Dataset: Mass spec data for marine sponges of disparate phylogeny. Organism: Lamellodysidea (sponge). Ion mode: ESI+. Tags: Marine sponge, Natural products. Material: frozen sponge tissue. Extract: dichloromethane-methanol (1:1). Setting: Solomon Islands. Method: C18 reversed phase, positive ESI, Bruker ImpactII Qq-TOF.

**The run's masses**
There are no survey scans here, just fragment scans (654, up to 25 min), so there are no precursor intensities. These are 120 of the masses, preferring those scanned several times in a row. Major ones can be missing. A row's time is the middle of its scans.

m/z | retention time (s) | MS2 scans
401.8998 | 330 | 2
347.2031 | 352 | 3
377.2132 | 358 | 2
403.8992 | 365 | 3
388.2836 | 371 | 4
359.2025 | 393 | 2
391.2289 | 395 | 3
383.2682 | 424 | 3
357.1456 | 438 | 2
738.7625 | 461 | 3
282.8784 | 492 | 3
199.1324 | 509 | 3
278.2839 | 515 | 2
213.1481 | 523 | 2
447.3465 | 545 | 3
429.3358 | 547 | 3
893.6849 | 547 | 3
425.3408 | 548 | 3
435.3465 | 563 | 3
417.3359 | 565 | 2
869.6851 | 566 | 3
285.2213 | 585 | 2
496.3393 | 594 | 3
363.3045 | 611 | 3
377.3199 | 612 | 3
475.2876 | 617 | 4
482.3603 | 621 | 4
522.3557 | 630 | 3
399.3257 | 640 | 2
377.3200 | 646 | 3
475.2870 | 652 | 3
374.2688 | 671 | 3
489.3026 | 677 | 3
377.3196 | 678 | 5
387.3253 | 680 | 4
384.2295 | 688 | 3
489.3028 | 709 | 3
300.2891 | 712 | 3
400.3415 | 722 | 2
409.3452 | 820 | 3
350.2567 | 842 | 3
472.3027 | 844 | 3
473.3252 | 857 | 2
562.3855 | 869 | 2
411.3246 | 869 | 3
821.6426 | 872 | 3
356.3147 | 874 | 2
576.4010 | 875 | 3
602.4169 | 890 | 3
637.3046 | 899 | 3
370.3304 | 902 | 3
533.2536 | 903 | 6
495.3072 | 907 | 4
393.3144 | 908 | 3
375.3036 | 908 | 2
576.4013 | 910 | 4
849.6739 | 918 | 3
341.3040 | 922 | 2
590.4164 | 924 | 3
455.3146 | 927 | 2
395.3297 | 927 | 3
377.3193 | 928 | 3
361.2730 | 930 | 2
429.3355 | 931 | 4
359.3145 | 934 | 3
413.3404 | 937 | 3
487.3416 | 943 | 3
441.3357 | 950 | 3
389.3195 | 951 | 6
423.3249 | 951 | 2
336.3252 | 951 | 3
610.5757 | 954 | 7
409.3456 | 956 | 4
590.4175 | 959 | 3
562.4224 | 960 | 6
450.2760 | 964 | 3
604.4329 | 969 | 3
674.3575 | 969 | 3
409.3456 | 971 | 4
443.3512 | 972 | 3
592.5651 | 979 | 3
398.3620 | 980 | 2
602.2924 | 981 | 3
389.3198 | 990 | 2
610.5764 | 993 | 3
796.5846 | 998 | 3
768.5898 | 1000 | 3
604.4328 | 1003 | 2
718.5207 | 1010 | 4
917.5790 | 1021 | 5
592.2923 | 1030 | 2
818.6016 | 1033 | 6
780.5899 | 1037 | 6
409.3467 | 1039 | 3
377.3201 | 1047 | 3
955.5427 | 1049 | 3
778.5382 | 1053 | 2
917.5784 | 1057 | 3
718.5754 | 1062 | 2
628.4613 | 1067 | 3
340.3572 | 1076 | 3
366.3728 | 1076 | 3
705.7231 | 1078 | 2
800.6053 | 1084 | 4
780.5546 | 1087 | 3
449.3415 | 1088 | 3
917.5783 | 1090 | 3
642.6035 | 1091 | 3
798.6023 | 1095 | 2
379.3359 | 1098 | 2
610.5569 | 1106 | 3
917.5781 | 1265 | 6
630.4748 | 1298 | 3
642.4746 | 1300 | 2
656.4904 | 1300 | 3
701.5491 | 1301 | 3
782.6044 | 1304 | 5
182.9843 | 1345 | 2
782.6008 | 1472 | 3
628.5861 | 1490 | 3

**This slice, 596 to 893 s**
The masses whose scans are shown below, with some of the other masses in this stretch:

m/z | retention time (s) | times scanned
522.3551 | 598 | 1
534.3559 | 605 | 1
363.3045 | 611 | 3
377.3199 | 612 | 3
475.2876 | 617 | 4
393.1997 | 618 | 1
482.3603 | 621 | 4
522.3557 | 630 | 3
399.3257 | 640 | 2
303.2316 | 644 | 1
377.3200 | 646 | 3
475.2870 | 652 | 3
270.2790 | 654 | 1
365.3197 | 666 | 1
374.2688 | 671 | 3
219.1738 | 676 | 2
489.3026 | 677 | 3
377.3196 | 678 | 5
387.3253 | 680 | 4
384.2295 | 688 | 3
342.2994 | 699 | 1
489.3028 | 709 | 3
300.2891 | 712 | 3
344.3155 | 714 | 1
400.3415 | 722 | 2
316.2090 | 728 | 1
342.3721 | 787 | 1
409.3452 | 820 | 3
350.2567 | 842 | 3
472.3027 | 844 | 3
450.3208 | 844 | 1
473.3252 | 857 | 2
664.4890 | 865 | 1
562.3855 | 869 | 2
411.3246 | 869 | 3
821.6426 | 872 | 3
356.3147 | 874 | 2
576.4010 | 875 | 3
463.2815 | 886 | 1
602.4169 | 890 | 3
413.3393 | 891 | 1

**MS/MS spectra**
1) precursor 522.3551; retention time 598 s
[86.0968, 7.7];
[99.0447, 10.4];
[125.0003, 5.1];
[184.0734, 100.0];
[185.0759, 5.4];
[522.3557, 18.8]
The ion is C26H53NO7P+. Likely class: Glycerophospholipids.
Fragment ions: 86.0968 C5H12N+; 99.0447 C5H7O2+; 125.0003 C2H6O4P+; 184.0734 C5H15NO4P+; 522.3557 C26H53NO7P+ precursor

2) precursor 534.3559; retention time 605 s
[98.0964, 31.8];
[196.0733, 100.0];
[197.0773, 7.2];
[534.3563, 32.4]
Ion formula probably C27H53NO7P+. This scan alone may not settle the call.
Fragment ions: 98.0964 C6H12N+; 196.0733 C6H15NO4P+; 534.3563 C27H53NO7P+ precursor

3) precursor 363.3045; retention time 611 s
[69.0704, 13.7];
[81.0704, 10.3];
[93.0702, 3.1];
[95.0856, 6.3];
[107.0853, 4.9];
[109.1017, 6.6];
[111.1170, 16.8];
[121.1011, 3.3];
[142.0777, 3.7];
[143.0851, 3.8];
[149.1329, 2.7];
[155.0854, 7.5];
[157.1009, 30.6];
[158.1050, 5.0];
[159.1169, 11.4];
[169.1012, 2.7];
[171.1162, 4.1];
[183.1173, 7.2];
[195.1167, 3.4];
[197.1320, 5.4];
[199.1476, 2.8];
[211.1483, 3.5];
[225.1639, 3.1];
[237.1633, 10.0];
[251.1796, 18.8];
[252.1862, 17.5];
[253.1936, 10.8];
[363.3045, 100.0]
The ion is C27H39+. Likely class: Steroids and steroid derivatives.
Fragment ions: 69.0704 C5H9+; 81.0704 C6H9+; 93.0702 C7H9+; 95.0856 C7H11+; 107.0853 C8H11+; 109.1017 C8H13+; 111.1170 C8H15+; 121.1011 C9H13+; 142.0777 C11H10+•; 143.0851 C11H11+; 149.1329 C11H17+; 155.0854 C12H11+; 157.1009 C12H13+; 159.1169 C12H15+; 169.1012 C13H13+; 171.1162 C13H15+; 183.1173 C14H15+; 195.1167 C15H15+; 197.1320 C15H17+; 199.1476 C15H19+; 211.1483 C16H19+; 225.1639 C17H21+; 237.1633 C18H21+; 251.1796 C19H23+; 252.1862 C19H24+•; 253.1936 C19H25+; 363.3045 C27H39+ precursor

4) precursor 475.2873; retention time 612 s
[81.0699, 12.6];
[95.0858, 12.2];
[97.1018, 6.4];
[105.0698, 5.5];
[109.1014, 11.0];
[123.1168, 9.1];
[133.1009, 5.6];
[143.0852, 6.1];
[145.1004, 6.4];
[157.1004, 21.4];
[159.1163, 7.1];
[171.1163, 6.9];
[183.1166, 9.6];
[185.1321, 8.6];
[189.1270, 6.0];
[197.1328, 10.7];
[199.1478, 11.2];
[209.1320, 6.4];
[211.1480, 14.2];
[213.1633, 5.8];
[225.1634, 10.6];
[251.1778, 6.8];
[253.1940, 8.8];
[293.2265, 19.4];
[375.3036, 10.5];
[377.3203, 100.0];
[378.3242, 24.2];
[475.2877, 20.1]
Formula candidates: C28H43O4S+ 0.64. Assuming C28H43O4S+: fragments: 377.3203 C28H41+, 375.3036 C28H39+, 293.2265 C22H29+, 253.1940 C19H25+, 251.1778 C19H23+, 225.1634 C17H21+, 213.1633 C16H21+, 211.1480 C16H19+, 209.1320 C16H17+, 199.1478 C15H19+, 197.1328 C15H17+, 189.1270 C13H17O+, 185.1321 C14H17+, 183.1166 C14H15+, 171.1163 C13H15+, 159.1163 C12H15+, 157.1004 C12H13+, 145.1004 C11H13+, 143.0852 C11H11+, 133.1009 C10H13+, 123.1168 C9H15+, 109.1014 C8H13+, 105.0698 C8H9+, 97.1018 C7H13+, 95.0858 C7H11+, 81.0699 C6H9+. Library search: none.

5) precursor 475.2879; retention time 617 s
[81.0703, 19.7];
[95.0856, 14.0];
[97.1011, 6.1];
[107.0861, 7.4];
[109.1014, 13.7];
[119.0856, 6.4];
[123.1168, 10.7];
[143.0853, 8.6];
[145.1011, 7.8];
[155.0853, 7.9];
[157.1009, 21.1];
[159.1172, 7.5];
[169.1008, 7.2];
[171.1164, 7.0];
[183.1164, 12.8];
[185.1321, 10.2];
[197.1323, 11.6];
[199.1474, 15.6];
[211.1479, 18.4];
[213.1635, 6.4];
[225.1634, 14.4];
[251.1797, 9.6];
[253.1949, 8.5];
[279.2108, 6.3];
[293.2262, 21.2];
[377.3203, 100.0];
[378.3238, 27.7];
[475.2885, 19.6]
Low-mass fragments fit 171.1164 C13H15+, 169.1008 C13H13+, 159.1172 C12H15+, 157.1009 C12H13+, 155.0853 C12H11+, 145.1011 C11H13+, 143.0853 C11H11+, 123.1168 C9H15+, 119.0856 C9H11+, 109.1014 C8H13+, 107.0861 C8H11+, 97.1011 C7H13+, 95.0856 C7H11+, 81.0703 C6H9+. Formula candidates: C28H43O4S+ 0.15. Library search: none.

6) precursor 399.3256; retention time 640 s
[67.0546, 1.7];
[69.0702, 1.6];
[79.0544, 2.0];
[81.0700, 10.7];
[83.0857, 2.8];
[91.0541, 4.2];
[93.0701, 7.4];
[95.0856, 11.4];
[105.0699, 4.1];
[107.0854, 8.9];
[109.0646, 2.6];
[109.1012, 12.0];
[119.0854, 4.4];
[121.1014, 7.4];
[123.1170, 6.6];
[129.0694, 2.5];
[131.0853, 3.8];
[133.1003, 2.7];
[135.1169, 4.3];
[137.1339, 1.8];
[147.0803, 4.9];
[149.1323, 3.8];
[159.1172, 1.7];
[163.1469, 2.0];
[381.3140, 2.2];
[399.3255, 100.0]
The ion is C27H43O2+.
Fragment ions: 67.0546 C5H7+; 69.0702 C5H9+; 79.0544 C6H7+; 81.0700 C6H9+; 83.0857 C6H11+; 91.0541 C7H7+; 93.0701 C7H9+; 95.0856 C7H11+; 105.0699 C8H9+; 107.0854 C8H11+; 109.0646 C7H9O+; 109.1012 C8H13+; 119.0854 C9H11+; 121.1014 C9H13+; 123.1170 C9H15+; 129.0694 C10H9+; 131.0853 C10H11+; 133.1003 C10H13+; 135.1169 C10H15+; 147.0803 C10H11O+; 149.1323 C11H17+; 159.1172 C12H15+; 381.3140 C27H41O+; 399.3255 C27H43O2+ precursor

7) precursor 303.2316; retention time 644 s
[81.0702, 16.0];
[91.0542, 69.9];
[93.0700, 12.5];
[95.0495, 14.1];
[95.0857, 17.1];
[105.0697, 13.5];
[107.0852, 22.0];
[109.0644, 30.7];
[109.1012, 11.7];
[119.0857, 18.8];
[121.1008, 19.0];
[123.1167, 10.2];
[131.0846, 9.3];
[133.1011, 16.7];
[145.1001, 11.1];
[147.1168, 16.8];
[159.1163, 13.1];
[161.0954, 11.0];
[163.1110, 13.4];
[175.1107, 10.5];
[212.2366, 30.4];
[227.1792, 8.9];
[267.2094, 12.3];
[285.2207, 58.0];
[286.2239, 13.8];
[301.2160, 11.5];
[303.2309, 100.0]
Ion C20H31O2+, likely [M+H]+ of C20H30O2; structure open.
Chance of each structure for C20H30O2 [M+H]+: Mibolerone, CC1CC2=CC(=O)CCC2C2CCC3(C)C(CCC3(C)O)C12 (0.48); Norethandrolone, CCC1(O)CCC2C3CCC4=CC(=O)CCC4C3CCC21C (0.20); Oxendolone, CCC1CC2C3CCC4=CC(=O)CCC4C3CCC2(C)C1O (0.10); Metogest, CC1(C)CC2C3CCC4=CC(=O)CCC4C3CCC2(C)C1O (0.04); CCC12CCC3C4CCC(=O)C=C4CCC3C1CCC2(C)O (0.04); none of these (0.14)
Fragment ions: 81.0702 C6H9+; 91.0542 C7H7+; 93.0700 C7H9+; 95.0495 C6H7O+; 95.0857 C7H11+; 105.0697 C8H9+; 107.0852 C8H11+; 109.0644 C7H9O+; 109.1012 C8H13+; 119.0857 C9H11+; 121.1008 C9H13+; 123.1167 C9H15+; 131.0846 C10H11+; 133.1011 C10H13+; 145.1001 C11H13+; 147.1168 C11H15+; 159.1163 C12H15+; 161.0954 C11H13O+; 163.1110 C11H15O+; 175.1107 C12H15O+; 227.1792 C17H23+; 267.2094 C20H27+; 285.2207 C20H29O+; 303.2309 C20H31O2+ precursor

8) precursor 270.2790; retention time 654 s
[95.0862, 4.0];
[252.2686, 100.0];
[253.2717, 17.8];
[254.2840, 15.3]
Ion C17H36NO+, likely [M+H]+ of C17H35NO; structure open.
Fragment ions: 95.0862 C7H11+; 252.2686 C17H34N+

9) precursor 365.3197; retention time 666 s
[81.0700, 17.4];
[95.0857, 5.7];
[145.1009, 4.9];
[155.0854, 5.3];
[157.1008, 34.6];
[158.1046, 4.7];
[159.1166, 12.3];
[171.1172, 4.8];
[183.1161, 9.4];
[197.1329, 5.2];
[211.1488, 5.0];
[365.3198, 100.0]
Ion formula probably C27H41+.
Fragment ions: 81.0700 C6H9+; 95.0857 C7H11+; 145.1009 C11H13+; 155.0854 C12H11+; 157.1008 C12H13+; 159.1166 C12H15+; 171.1172 C13H15+; 183.1161 C14H15+; 197.1329 C15H17+; 211.1488 C16H19+; 365.3198 C27H41+ precursor

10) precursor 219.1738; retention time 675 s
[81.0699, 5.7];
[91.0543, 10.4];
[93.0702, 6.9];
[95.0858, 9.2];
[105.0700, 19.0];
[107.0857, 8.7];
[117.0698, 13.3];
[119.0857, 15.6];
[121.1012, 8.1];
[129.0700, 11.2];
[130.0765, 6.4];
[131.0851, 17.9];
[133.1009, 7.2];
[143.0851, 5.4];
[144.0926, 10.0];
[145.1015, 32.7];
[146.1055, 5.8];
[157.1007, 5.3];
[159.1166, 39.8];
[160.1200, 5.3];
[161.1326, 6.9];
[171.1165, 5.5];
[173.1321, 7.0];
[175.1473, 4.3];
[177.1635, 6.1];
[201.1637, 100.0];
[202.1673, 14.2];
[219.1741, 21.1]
The ion is C15H23O+.
Fragment ions: 81.0699 C6H9+; 91.0543 C7H7+; 93.0702 C7H9+; 95.0858 C7H11+; 105.0700 C8H9+; 107.0857 C8H11+; 117.0698 C9H9+; 119.0857 C9H11+; 121.1012 C9H13+; 131.0851 C10H11+; 133.1009 C10H13+; 145.1015 C11H13+; 157.1007 C12H13+; 159.1166 C12H15+; 161.1326 C12H17+; 171.1165 C13H15+; 173.1321 C13H17+; 175.1473 C13H19+; 177.1635 C13H21+; 201.1637 C15H21+; 219.1741 C15H23O+ precursor

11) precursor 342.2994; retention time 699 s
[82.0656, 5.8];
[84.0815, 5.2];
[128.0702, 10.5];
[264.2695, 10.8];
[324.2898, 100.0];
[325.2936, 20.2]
The ion is C20H40NO3+.
Fragment ions: 82.0656 C5H8N+; 84.0815 C5H10N+; 128.0702 C6H10NO2+; 264.2695 C18H34N+; 324.2898 C20H38NO2+

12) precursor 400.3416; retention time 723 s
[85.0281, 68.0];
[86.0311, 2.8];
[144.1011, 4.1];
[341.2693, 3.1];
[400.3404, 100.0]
The ion is C23H46NO4+. Likely class: Fatty Acyls.
Fragment ions: 85.0281 C4H5O2+; 144.1011 C7H14NO2+; 341.2693 C20H37O4+; 400.3404 C23H46NO4+ precursor

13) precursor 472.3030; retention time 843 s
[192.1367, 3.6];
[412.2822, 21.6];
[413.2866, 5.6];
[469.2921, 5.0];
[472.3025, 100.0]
Ion C26H43NNaO5+, likely [M+Na]+ of C26H43NO5; structure open.
Fragment ions: 412.2822 C24H39NNaO3+; 472.3025 C26H43NNaO5+ precursor

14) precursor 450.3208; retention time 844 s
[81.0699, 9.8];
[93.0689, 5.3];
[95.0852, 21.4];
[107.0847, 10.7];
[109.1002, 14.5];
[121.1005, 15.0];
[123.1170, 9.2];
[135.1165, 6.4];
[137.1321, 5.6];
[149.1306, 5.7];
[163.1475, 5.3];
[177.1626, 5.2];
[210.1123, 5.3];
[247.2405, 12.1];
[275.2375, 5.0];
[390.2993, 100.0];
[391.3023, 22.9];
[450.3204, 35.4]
Elutes with scan 13, and together they fit one molecule, C26H43NO5, as [M+Na]+ there and [M+H]+ here. The ion is then C26H44NO5+.
Fragment ions: 81.0699 C6H9+; 93.0689 C7H9+; 95.0852 C7H11+; 107.0847 C8H11+; 109.1002 C8H13+; 121.1005 C9H13+; 123.1170 C9H15+; 135.1165 C10H15+; 137.1321 C10H17+; 163.1475 C12H19+; 177.1626 C13H21+; 210.1123 C11H16NO3+; 247.2405 C18H31+; 275.2375 C19H31O+; 390.2993 C24H40NO3+; 450.3204 C26H44NO5+ precursor

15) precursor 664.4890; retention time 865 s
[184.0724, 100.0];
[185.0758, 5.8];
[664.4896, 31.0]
Ion C35H71NO8P+, likely [M+H]+ of C35H70NO8P; structure open. Likely class: Glycerophospholipids.
Fragment ions: 184.0724 C5H15NO4P+; 664.4896 C35H71NO8P+ precursor

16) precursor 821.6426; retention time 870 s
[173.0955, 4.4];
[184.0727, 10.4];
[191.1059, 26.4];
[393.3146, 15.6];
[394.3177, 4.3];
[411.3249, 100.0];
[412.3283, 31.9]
The ion is C56H85O4+. Likely class: Steroids and steroid derivatives.
Fragment ions: 173.0955 C12H13O+; 191.1059 C12H15O2+; 393.3146 C28H41O+; 411.3249 C28H43O2+

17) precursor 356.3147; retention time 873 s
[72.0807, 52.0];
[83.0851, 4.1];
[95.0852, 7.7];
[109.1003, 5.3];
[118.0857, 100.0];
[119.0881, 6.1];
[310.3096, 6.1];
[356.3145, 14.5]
Ion C21H42NO3+, likely [M+H]+ of C21H41NO3; structure open. Likely class: Carboxylic acids and derivatives.
Fragment ions: 72.0807 C4H10N+; 83.0851 C6H11+; 95.0852 C7H11+; 109.1003 C8H13+; 118.0857 C5H12NO2+; 310.3096 C20H40NO+; 356.3145 C21H42NO3+ precursor

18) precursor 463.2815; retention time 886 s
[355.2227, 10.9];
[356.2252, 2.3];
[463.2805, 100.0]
Ion C28H40NaO4+, likely [M+Na]+ of C28H40O4; structure open.
Chance of each structure for C28H40O4 [M+Na]+: Jiangxienone, CC(C)C(C)C=CC(C)C1CCC2C(=CC(=O)OC3(C)CCC=CC3=O)C(=O)CCC21C (0.48); none of these (0.52)
Fragment ions: 355.2227 C21H32NaO3+; 463.2805 C28H40NaO4+ precursor

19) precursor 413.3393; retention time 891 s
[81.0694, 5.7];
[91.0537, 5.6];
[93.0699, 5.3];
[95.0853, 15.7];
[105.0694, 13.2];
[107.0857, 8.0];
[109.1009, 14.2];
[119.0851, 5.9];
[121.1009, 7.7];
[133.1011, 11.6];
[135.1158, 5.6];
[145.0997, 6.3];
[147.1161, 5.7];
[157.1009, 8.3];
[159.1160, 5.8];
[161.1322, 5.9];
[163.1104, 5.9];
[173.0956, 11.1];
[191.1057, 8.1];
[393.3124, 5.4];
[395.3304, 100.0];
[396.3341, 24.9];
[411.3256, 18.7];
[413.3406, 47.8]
The ion is C28H45O2+.
Fragment ions: 81.0694 C6H9+; 91.0537 C7H7+; 93.0699 C7H9+; 95.0853 C7H11+; 105.0694 C8H9+; 107.0857 C8H11+; 109.1009 C8H13+; 119.0851 C9H11+; 121.1009 C9H13+; 133.1011 C10H13+; 135.1158 C10H15+; 147.1161 C11H15+; 157.1009 C12H13+; 159.1160 C12H15+; 161.1322 C12H17+; 173.0956 C12H13O+; 191.1057 C12H15O2+; 395.3304 C28H43O+; 413.3406 C28H45O2+ precursor

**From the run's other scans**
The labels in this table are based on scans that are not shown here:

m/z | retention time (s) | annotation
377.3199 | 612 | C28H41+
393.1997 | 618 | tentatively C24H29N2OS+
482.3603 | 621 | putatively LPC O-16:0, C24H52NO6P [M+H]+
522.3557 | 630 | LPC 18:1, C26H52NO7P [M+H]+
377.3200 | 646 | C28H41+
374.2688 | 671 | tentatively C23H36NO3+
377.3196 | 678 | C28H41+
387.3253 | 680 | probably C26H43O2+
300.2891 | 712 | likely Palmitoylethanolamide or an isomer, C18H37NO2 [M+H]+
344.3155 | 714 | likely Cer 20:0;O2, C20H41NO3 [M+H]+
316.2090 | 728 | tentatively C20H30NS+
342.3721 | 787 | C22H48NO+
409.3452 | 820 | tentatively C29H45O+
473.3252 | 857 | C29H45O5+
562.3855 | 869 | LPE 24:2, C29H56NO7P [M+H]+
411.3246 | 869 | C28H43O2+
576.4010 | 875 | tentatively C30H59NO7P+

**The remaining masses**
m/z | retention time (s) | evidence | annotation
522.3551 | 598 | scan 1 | C26H53NO7P+
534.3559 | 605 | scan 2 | tentatively C27H53NO7P+
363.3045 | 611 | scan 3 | C27H39+
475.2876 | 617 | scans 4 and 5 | unknown
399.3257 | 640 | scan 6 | C27H43O2+
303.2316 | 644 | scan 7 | probably C20H30O2 [M+H]+
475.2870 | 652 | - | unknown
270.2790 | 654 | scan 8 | probably C17H35NO [M+H]+
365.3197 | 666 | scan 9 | tentatively C27H41+
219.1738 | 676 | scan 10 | C15H23O+
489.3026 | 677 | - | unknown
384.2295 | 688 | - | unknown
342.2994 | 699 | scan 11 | C20H40NO3+
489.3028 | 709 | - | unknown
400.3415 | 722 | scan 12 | C23H46NO4+
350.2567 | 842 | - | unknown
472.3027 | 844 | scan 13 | probably C26H43NO5 [M+Na]+
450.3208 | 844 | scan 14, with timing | probably [M+H]+ of the molecule that gives 472.3027 (C26H43NO5)
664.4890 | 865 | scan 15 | probably C35H70NO8P [M+H]+
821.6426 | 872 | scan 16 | C56H85O4+
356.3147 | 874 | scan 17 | probably C21H41NO3 [M+H]+
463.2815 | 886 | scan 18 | probably C28H40O4 [M+Na]+
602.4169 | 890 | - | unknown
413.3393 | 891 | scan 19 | C28H45O2+

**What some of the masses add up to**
- At 844 s, 2 masses probably come from one molecule, C26H43NO5: 472.3027 [M+Na]+ and 450.3208 [M+H]+.